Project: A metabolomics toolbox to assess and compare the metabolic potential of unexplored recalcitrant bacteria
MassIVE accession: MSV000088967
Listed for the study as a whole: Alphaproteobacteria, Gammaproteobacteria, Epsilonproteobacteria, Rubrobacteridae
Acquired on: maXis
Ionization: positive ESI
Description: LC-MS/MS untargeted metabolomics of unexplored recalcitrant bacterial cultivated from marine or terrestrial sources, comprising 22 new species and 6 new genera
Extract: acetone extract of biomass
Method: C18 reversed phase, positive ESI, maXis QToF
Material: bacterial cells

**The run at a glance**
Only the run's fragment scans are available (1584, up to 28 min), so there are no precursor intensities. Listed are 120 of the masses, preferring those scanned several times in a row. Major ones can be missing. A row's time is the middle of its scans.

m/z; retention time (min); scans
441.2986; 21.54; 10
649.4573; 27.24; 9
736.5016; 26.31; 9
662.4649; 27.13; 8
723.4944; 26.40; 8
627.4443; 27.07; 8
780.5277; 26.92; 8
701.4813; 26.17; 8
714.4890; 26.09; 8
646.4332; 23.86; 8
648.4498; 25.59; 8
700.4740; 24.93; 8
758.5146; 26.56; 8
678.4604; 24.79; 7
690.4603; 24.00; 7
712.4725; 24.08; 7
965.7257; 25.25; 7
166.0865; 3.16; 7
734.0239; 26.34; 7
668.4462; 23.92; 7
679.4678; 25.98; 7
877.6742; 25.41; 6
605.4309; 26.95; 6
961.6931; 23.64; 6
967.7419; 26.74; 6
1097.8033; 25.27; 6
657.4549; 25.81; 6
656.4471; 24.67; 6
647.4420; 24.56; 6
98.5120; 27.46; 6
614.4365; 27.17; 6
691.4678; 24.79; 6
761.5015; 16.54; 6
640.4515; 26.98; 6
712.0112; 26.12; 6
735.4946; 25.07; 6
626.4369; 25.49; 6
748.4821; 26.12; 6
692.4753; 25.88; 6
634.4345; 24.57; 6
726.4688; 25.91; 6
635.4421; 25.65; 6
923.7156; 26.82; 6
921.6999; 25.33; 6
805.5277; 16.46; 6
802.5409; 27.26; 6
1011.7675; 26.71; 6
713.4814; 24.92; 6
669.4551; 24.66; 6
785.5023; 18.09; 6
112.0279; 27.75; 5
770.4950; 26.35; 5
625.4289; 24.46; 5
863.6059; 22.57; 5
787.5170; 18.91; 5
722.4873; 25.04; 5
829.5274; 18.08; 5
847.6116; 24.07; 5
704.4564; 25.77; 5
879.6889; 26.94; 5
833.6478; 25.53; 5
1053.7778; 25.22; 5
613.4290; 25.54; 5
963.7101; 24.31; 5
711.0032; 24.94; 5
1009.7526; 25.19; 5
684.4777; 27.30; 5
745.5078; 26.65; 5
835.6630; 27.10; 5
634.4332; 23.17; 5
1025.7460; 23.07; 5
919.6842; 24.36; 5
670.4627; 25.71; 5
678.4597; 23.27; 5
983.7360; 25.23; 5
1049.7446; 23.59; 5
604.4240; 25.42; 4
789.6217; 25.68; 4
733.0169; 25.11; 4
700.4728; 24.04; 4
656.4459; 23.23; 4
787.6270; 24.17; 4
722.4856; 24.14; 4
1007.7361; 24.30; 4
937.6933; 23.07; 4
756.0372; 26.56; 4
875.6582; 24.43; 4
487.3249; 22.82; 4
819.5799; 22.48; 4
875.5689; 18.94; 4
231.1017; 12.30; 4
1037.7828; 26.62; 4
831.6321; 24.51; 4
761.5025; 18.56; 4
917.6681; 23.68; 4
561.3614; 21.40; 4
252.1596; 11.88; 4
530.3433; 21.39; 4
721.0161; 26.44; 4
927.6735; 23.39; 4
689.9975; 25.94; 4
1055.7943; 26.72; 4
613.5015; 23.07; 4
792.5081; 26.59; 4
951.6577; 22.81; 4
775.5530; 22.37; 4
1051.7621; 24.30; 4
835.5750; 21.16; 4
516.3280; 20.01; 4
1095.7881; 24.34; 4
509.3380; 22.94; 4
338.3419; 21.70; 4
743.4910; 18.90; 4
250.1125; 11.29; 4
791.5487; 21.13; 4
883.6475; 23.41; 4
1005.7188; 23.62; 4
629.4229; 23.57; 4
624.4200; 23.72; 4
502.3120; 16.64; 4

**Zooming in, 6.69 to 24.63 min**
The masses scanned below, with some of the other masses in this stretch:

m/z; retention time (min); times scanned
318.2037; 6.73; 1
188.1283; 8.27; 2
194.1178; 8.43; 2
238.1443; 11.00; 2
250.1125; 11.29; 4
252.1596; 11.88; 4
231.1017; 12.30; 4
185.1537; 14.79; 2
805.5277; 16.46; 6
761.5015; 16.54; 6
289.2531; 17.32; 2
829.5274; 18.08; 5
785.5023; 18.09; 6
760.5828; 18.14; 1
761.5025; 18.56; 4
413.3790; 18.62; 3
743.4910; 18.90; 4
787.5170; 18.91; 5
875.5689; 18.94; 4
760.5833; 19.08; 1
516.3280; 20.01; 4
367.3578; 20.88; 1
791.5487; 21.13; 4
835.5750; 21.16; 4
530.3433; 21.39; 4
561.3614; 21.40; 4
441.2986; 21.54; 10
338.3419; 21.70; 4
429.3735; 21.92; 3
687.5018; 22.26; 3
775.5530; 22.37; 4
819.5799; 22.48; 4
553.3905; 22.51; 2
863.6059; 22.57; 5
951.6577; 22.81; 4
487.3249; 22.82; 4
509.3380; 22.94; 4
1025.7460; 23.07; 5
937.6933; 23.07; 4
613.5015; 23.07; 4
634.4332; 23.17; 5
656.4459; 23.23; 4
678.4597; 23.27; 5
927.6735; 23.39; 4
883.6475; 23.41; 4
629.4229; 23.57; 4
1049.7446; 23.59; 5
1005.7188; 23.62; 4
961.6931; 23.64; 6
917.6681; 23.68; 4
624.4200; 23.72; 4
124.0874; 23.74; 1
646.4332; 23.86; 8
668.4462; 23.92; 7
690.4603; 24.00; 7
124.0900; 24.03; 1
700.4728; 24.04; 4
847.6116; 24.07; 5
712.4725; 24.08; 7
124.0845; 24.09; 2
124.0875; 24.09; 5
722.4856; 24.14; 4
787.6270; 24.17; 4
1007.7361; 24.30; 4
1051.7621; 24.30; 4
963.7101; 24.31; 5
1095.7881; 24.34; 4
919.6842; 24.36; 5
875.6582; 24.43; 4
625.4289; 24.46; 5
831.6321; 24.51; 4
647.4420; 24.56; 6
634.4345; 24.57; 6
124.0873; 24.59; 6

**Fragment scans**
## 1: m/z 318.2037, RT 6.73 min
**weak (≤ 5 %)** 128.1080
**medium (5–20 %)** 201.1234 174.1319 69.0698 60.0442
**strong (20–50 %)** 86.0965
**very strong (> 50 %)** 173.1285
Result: C14H28N3O5+; most likely C14H27N3O5 as [M+H]+. No structure assigned. Confidence 0.99. Class: Carboxylic acids and derivatives.
Candidates for C14H27N3O5 [M+H]+, with the chance of each:
- Ser-Ile-Val, CCC(C)C(NC(=O)C(N)CO)C(=O)NC(C(=O)O)C(C)C: 0.35
- Ser-Leu-Val, CC(C)CC(NC(=O)C(N)CO)C(=O)NC(C(=O)O)C(C)C: 0.11
- something else: 0.54

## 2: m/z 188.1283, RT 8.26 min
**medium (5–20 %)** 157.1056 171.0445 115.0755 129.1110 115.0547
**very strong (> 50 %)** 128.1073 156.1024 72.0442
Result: Fragment formulas: 156.1024 C8H14NO2+, 128.1073 C7H14NO+, 115.0755 C6H11O2+, 72.0442 C3H6NO+. C9H18NO3+; most likely C9H17NO3 as [M+H]+. No structure assigned. Confidence 0.95.
Candidates for C9H17NO3 [M+H]+, with the chance of each:
- methyl 6-(dimethylamino)-6-oxohexanoate, COC(=O)CCCCC(=O)N(C)C: 0.07
- 7-(dimethylamino)-7-oxoheptanoic acid, CN(C)C(=O)CCCCCC(=O)O: 0.06
- methyl 5-(dimethylamino)-2-methyl-5-oxopentanoate, COC(=O)C(C)CCC(=O)N(C)C: 0.05
- something else: 0.82

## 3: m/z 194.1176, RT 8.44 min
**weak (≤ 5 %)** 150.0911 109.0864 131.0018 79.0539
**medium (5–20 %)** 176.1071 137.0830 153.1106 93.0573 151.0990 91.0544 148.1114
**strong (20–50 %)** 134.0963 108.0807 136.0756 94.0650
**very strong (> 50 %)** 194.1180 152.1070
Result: Peaks explained: 152.1070 C9H14NO+, 134.0963 C9H12N+. C11H16NO2+; most likely C11H15NO2 as [M+H]+. No structure assigned. Confidence 0.78.

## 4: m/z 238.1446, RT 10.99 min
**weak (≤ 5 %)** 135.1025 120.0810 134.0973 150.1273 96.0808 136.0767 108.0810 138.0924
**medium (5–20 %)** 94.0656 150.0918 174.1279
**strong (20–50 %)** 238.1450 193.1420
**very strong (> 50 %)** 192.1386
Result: Assigned ions: 192.1386 C12H18NO+, 174.1279 C12H16N+, 150.0918 C9H12NO+, 135.1025 C6H15O3+, 120.0810 C8H10N+, 94.0656 C6H8N+. C13H20NO3+; most likely C13H19NO3 as [M+H]+. No structure assigned. Confidence 0.95.

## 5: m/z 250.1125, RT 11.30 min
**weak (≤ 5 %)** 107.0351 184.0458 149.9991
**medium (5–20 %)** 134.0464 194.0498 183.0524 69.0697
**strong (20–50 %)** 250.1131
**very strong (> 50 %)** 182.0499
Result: Fragments: 194.0498 C7H8N5S+, 182.0499 C6H8N5S+, 134.0464 C5H4N5+. C11H16N5S+; most likely C11H15N5S as [M+H]+. No structure assigned. Confidence 0.97. Class: Imidazopyrimidines.
Candidates for C11H15N5S [M+H]+, with the chance of each:
- N-(3-methylbut-2-enyl)-2-methylsulfanyl-7H-purin-6-amine, CSc1nc(NCC=C(C)C)c2[nH]cnc2n1: 0.34
- something else: 0.66

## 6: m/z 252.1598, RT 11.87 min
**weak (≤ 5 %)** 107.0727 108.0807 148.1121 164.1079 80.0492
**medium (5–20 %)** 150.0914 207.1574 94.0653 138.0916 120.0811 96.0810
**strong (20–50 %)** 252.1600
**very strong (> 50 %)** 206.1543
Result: Assigned product ions: 206.1543 C13H20NO+, 150.0914 C9H12NO+, 138.0916 C8H12NO+, 94.0653 C6H8N+. C14H22NO3+; most likely C14H21NO3 as [M+H]+. No structure assigned. Confidence 0.98.

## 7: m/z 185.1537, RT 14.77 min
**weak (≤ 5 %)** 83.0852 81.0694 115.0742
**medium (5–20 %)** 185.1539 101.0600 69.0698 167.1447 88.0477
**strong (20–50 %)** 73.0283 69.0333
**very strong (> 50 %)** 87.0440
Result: Composition C11H21O2+; not identified further. Confidence 1.00.

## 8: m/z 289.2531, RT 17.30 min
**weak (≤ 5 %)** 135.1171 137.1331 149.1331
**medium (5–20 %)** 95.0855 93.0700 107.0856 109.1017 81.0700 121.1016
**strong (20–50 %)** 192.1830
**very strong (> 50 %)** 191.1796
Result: Fragments: 191.1796 C14H23+, 95.0855 C7H11+. Composition C20H33O+; not identified further. Confidence 1.00.

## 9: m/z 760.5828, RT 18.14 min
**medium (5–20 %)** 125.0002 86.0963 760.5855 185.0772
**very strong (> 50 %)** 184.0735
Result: Assigned product ions: 184.0735 C5H15NO4P+, 125.0002 C2H6O4P+. [M+H]+ of PC 34:1, C42H82NO8P (rule-based lipid annotation).

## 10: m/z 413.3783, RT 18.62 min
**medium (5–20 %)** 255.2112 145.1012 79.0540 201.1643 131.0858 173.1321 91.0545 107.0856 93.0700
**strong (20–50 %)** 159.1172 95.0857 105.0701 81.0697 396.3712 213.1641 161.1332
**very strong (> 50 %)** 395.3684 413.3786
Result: Peaks explained: 395.3684 C29H47+, 159.1172 C12H15+, 105.0701 C8H9+, 95.0857 C7H11+. Composition C29H49O+; not identified further. Confidence 1.00. Class: Steroids and steroid derivatives.

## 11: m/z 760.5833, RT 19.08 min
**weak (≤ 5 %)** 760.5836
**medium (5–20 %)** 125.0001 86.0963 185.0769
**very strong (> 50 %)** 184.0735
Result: Assigned ions: 184.0735 C5H15NO4P+, 125.0001 C2H6O4P+, 86.0963 C5H12N+. phosphatidylcholine; PC 34:1; C42H82NO8P; [M+H]+.

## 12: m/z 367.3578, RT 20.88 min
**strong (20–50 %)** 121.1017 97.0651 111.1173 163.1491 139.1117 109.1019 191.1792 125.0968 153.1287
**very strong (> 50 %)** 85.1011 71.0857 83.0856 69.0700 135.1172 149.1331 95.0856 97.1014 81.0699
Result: Fragments: 85.1011 C6H13+, 83.0856 C6H11+, 71.0857 C5H11+. Composition C24H47O2+; not identified further. Confidence 1.00. Class: Fatty Acyls.

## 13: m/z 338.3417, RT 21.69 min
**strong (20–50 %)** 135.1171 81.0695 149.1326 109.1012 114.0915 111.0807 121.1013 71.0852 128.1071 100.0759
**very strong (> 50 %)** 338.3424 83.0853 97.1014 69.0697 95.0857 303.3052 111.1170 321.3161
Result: Assigned ions: 97.1014 C7H13+, 83.0853 C6H11+, 69.0697 C5H9+. Composition C22H44NO+; not identified further. Confidence 1.00. Class: Fatty Acyls.

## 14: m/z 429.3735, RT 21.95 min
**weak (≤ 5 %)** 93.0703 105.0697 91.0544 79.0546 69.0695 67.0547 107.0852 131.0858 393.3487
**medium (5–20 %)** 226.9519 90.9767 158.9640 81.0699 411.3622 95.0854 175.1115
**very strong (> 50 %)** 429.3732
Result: Mass differences fit H2O to 411.3622. Fragments: 411.3622 C29H47O+, 95.0854 C7H11+, 81.0699 C6H9+. Tentative composition C29H49O2+. Confidence 0.77. Class: Steroids and steroid derivatives.
Candidates for C29H48O2 [M+H]+, with the chance of each:
- CCC(CCC(C)C1CCC2C3C(=O)C=C4CC(O)CCC4(C)C3CCC12C)C(C)C: 0.24
- 1alpha-Hydroxyvitamin D5, C=C1C(=CC=C2CCCC3(C)C2CCC3C(C)CCC(CC)C(C)C)CC(O)CC1O: 0.07
- 1alpha-hydroxy-26,27-dimethylvitamin D3, C=C1C(=CC=C2CCCC3(C)C2CCC3C(C)CCCC(CC)CC)CC(O)CC1O: 0.07
- 6alpha-hydroxystigmast-4-en-3-one, CCC(CCC(C)C1CCC2C3CC(O)C4=CC(=O)CCC4(C)C3CCC12C)C(C)C: 0.07
- CCC(CCC(C)C1CCC2C3C(C=O)=C4CC(O)CCC4(C)C3CCC12C)C(C)C: 0.05
- something else: 0.50

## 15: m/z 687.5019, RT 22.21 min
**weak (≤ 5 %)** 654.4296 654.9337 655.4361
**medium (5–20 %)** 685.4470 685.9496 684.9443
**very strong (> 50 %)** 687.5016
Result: Reads as inorganic or metal-containing ion. Confidence 0.80.

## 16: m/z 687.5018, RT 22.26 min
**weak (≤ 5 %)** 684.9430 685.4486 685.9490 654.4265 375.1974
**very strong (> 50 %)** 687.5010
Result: Reads as inorganic or metal-containing ion. Confidence 0.80.

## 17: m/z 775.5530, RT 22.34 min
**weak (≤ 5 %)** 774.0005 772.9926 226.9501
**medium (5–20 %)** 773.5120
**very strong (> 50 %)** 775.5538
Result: Tentative composition C40H80NaO12+. Another ion of the same compound would help confirm this.

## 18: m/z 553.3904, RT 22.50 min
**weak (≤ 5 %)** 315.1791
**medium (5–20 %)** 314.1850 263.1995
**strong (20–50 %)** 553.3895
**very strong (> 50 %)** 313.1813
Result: C30H58NaO5S+; most likely C30H58O5S as [M+Na]+. No structure assigned. Confidence 0.71.
Candidates for C30H58O5S [M+Na]+, with the chance of each:
- Didodecyl 3,3'-sulphinylbispropionate, CCCCCCCCCCCCOC(=O)CC[S+]([O-])CCC(=O)OCCCCCCCCCCCC: 0.37
- something else: 0.63

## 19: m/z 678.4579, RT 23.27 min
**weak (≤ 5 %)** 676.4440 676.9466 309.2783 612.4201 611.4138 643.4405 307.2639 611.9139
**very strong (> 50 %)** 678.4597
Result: Tentative composition C39H60N5O5+. A better scan would help confirm this.

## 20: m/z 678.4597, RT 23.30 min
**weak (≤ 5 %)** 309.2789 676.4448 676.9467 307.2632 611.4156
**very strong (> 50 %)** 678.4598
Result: Tentative composition C39H60N5O5+. A better scan would help confirm this. Confidence 0.63.

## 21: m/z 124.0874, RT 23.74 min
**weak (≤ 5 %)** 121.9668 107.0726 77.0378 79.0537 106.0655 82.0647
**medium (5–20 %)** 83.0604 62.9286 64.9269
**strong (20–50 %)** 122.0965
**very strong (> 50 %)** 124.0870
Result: Tentative composition C6H10N3+.

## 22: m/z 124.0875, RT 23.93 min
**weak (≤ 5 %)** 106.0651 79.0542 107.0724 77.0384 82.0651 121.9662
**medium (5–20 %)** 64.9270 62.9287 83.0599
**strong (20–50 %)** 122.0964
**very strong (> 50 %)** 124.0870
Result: Assigned product ions: 83.0599 C4H7N2+, 82.0651 C5H8N+. Tentative composition C6H10N3+.

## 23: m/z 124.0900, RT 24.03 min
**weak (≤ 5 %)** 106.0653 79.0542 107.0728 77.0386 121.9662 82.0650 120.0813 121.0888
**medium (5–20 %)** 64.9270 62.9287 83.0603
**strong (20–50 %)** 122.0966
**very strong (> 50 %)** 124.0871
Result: Small ions: 79.0542 C6H7+.

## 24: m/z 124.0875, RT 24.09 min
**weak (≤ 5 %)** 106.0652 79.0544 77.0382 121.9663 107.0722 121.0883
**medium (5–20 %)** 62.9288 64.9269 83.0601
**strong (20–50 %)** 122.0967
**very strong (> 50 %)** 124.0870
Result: Tentative composition C6H10N3+.

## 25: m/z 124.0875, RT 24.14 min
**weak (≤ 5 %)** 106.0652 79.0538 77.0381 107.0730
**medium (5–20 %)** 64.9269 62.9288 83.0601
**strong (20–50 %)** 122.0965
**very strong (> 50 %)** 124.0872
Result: Tentative composition C6H10N3+.

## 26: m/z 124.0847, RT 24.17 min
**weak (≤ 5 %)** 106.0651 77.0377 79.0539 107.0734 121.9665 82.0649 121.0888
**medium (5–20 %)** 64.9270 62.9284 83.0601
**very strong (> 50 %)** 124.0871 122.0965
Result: Small ions: 83.0601 C4H7N2+, 79.0539 C6H7+.

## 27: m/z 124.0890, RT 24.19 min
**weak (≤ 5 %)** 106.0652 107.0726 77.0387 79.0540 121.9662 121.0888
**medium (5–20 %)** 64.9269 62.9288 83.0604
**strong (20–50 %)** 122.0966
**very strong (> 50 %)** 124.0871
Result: Small ions: 79.0540 C6H7+, 77.0387 C6H5+.

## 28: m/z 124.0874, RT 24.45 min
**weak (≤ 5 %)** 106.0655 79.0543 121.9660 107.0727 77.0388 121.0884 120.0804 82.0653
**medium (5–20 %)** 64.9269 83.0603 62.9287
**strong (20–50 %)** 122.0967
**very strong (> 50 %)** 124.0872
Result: Tentative composition C6H10N3+.

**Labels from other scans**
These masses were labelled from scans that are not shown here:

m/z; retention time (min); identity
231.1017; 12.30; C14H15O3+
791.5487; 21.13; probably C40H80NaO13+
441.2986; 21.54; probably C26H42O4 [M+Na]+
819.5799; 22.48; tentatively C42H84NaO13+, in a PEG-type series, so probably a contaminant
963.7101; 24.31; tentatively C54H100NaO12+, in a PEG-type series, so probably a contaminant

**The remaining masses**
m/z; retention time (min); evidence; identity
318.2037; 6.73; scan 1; probably C14H27N3O5 [M+H]+
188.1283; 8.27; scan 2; probably C9H17NO3 [M+H]+
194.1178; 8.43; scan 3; probably C11H15NO2 [M+H]+
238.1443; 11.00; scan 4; probably C13H19NO3 [M+H]+
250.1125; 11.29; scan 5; probably C11H15N5S [M+H]+
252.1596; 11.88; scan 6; probably C14H21NO3 [M+H]+
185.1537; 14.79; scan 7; C11H21O2+
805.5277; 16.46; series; probably a PEG-type polymer or detergent, one of a series with steps of C2H4O
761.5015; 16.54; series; probably a PEG-type polymer or detergent, one of a series with steps of C2H4O
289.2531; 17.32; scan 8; C20H33O+
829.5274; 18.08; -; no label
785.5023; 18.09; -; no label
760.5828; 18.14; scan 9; PC 34:1, C42H82NO8P [M+H]+
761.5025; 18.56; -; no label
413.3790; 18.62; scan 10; C29H49O+
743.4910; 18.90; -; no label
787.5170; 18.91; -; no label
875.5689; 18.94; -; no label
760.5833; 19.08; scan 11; PC 34:1, C42H82NO8P [M+H]+
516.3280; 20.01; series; probably a PEG-type polymer or detergent, one of a series with steps of C2H4O
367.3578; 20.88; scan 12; C24H47O2+
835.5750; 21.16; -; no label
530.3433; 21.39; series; probably a PEG-type polymer or detergent, one of a series with steps of C2H4O
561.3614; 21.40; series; probably a PEG-type polymer or detergent, one of a series with steps of C2H4O
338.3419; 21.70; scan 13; C22H44NO+
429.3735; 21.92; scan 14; tentatively C29H49O2+
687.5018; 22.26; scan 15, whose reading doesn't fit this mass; probably a PEG-type polymer or detergent, one of a series with steps of C2H4O
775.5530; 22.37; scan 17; tentatively C40H80NaO12+, in a PEG-type series, so probably a contaminant
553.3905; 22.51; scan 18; probably C30H58O5S [M+Na]+
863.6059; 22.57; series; probably a PEG-type polymer or detergent, one of a series with steps of C2H4O
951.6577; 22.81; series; probably a PEG-type polymer or detergent, one of a series with steps of C2H4O
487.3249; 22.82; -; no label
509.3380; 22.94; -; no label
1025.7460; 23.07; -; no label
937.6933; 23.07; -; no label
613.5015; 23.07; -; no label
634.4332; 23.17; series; probably a PEG-type polymer or detergent, one of a series with steps of C2H4O
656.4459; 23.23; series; probably a PEG-type polymer or detergent, one of a series with steps of C2H4O
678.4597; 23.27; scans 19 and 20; tentatively C39H60N5O5+
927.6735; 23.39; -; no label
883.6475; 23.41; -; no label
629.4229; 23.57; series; probably a PEG-type polymer or detergent, one of a series with steps of C2H4O
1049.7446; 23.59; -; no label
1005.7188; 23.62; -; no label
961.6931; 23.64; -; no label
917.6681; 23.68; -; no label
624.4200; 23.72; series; probably a PEG-type polymer or detergent, one of a series with steps of C2H4O
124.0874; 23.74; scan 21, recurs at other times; tentatively C6H10N3+ (perhaps background, or a peak's tail)
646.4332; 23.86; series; probably a PEG-type polymer or detergent, one of a series with steps of C2H4O
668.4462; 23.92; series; probably a PEG-type polymer or detergent, one of a series with steps of C2H4O
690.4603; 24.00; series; probably a PEG-type polymer or detergent, one of a series with steps of C2H4O
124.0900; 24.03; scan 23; no label
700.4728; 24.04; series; probably a PEG-type polymer or detergent, one of a series with steps of C2H4O
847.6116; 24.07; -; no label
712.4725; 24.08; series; probably a PEG-type polymer or detergent, one of a series with steps of C2H4O
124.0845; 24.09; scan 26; no label
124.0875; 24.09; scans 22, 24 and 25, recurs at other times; tentatively C6H10N3+ (perhaps background, or a peak's tail)
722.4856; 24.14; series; probably a PEG-type polymer or detergent, one of a series with steps of C2H4O
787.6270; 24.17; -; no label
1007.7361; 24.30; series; probably a PEG-type polymer or detergent, one of a series with steps of C2H4O
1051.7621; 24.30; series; probably a PEG-type polymer or detergent, one of a series with steps of C2H4O
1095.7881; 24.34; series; probably a PEG-type polymer or detergent, one of a series with steps of C2H4O
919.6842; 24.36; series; probably a PEG-type polymer or detergent, one of a series with steps of C2H4O
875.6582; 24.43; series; probably a PEG-type polymer or detergent, one of a series with steps of C2H4O
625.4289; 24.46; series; probably a PEG-type polymer or detergent, one of a series with steps of C2H4O
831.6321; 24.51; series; probably a PEG-type polymer or detergent, one of a series with steps of C2H4O
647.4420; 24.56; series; probably a PEG-type polymer or detergent, one of a series with steps of C2H4O
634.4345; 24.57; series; probably a PEG-type polymer or detergent, one of a series with steps of C2H4O
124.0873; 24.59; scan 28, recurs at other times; tentatively C6H10N3+ (perhaps background, or a peak's tail)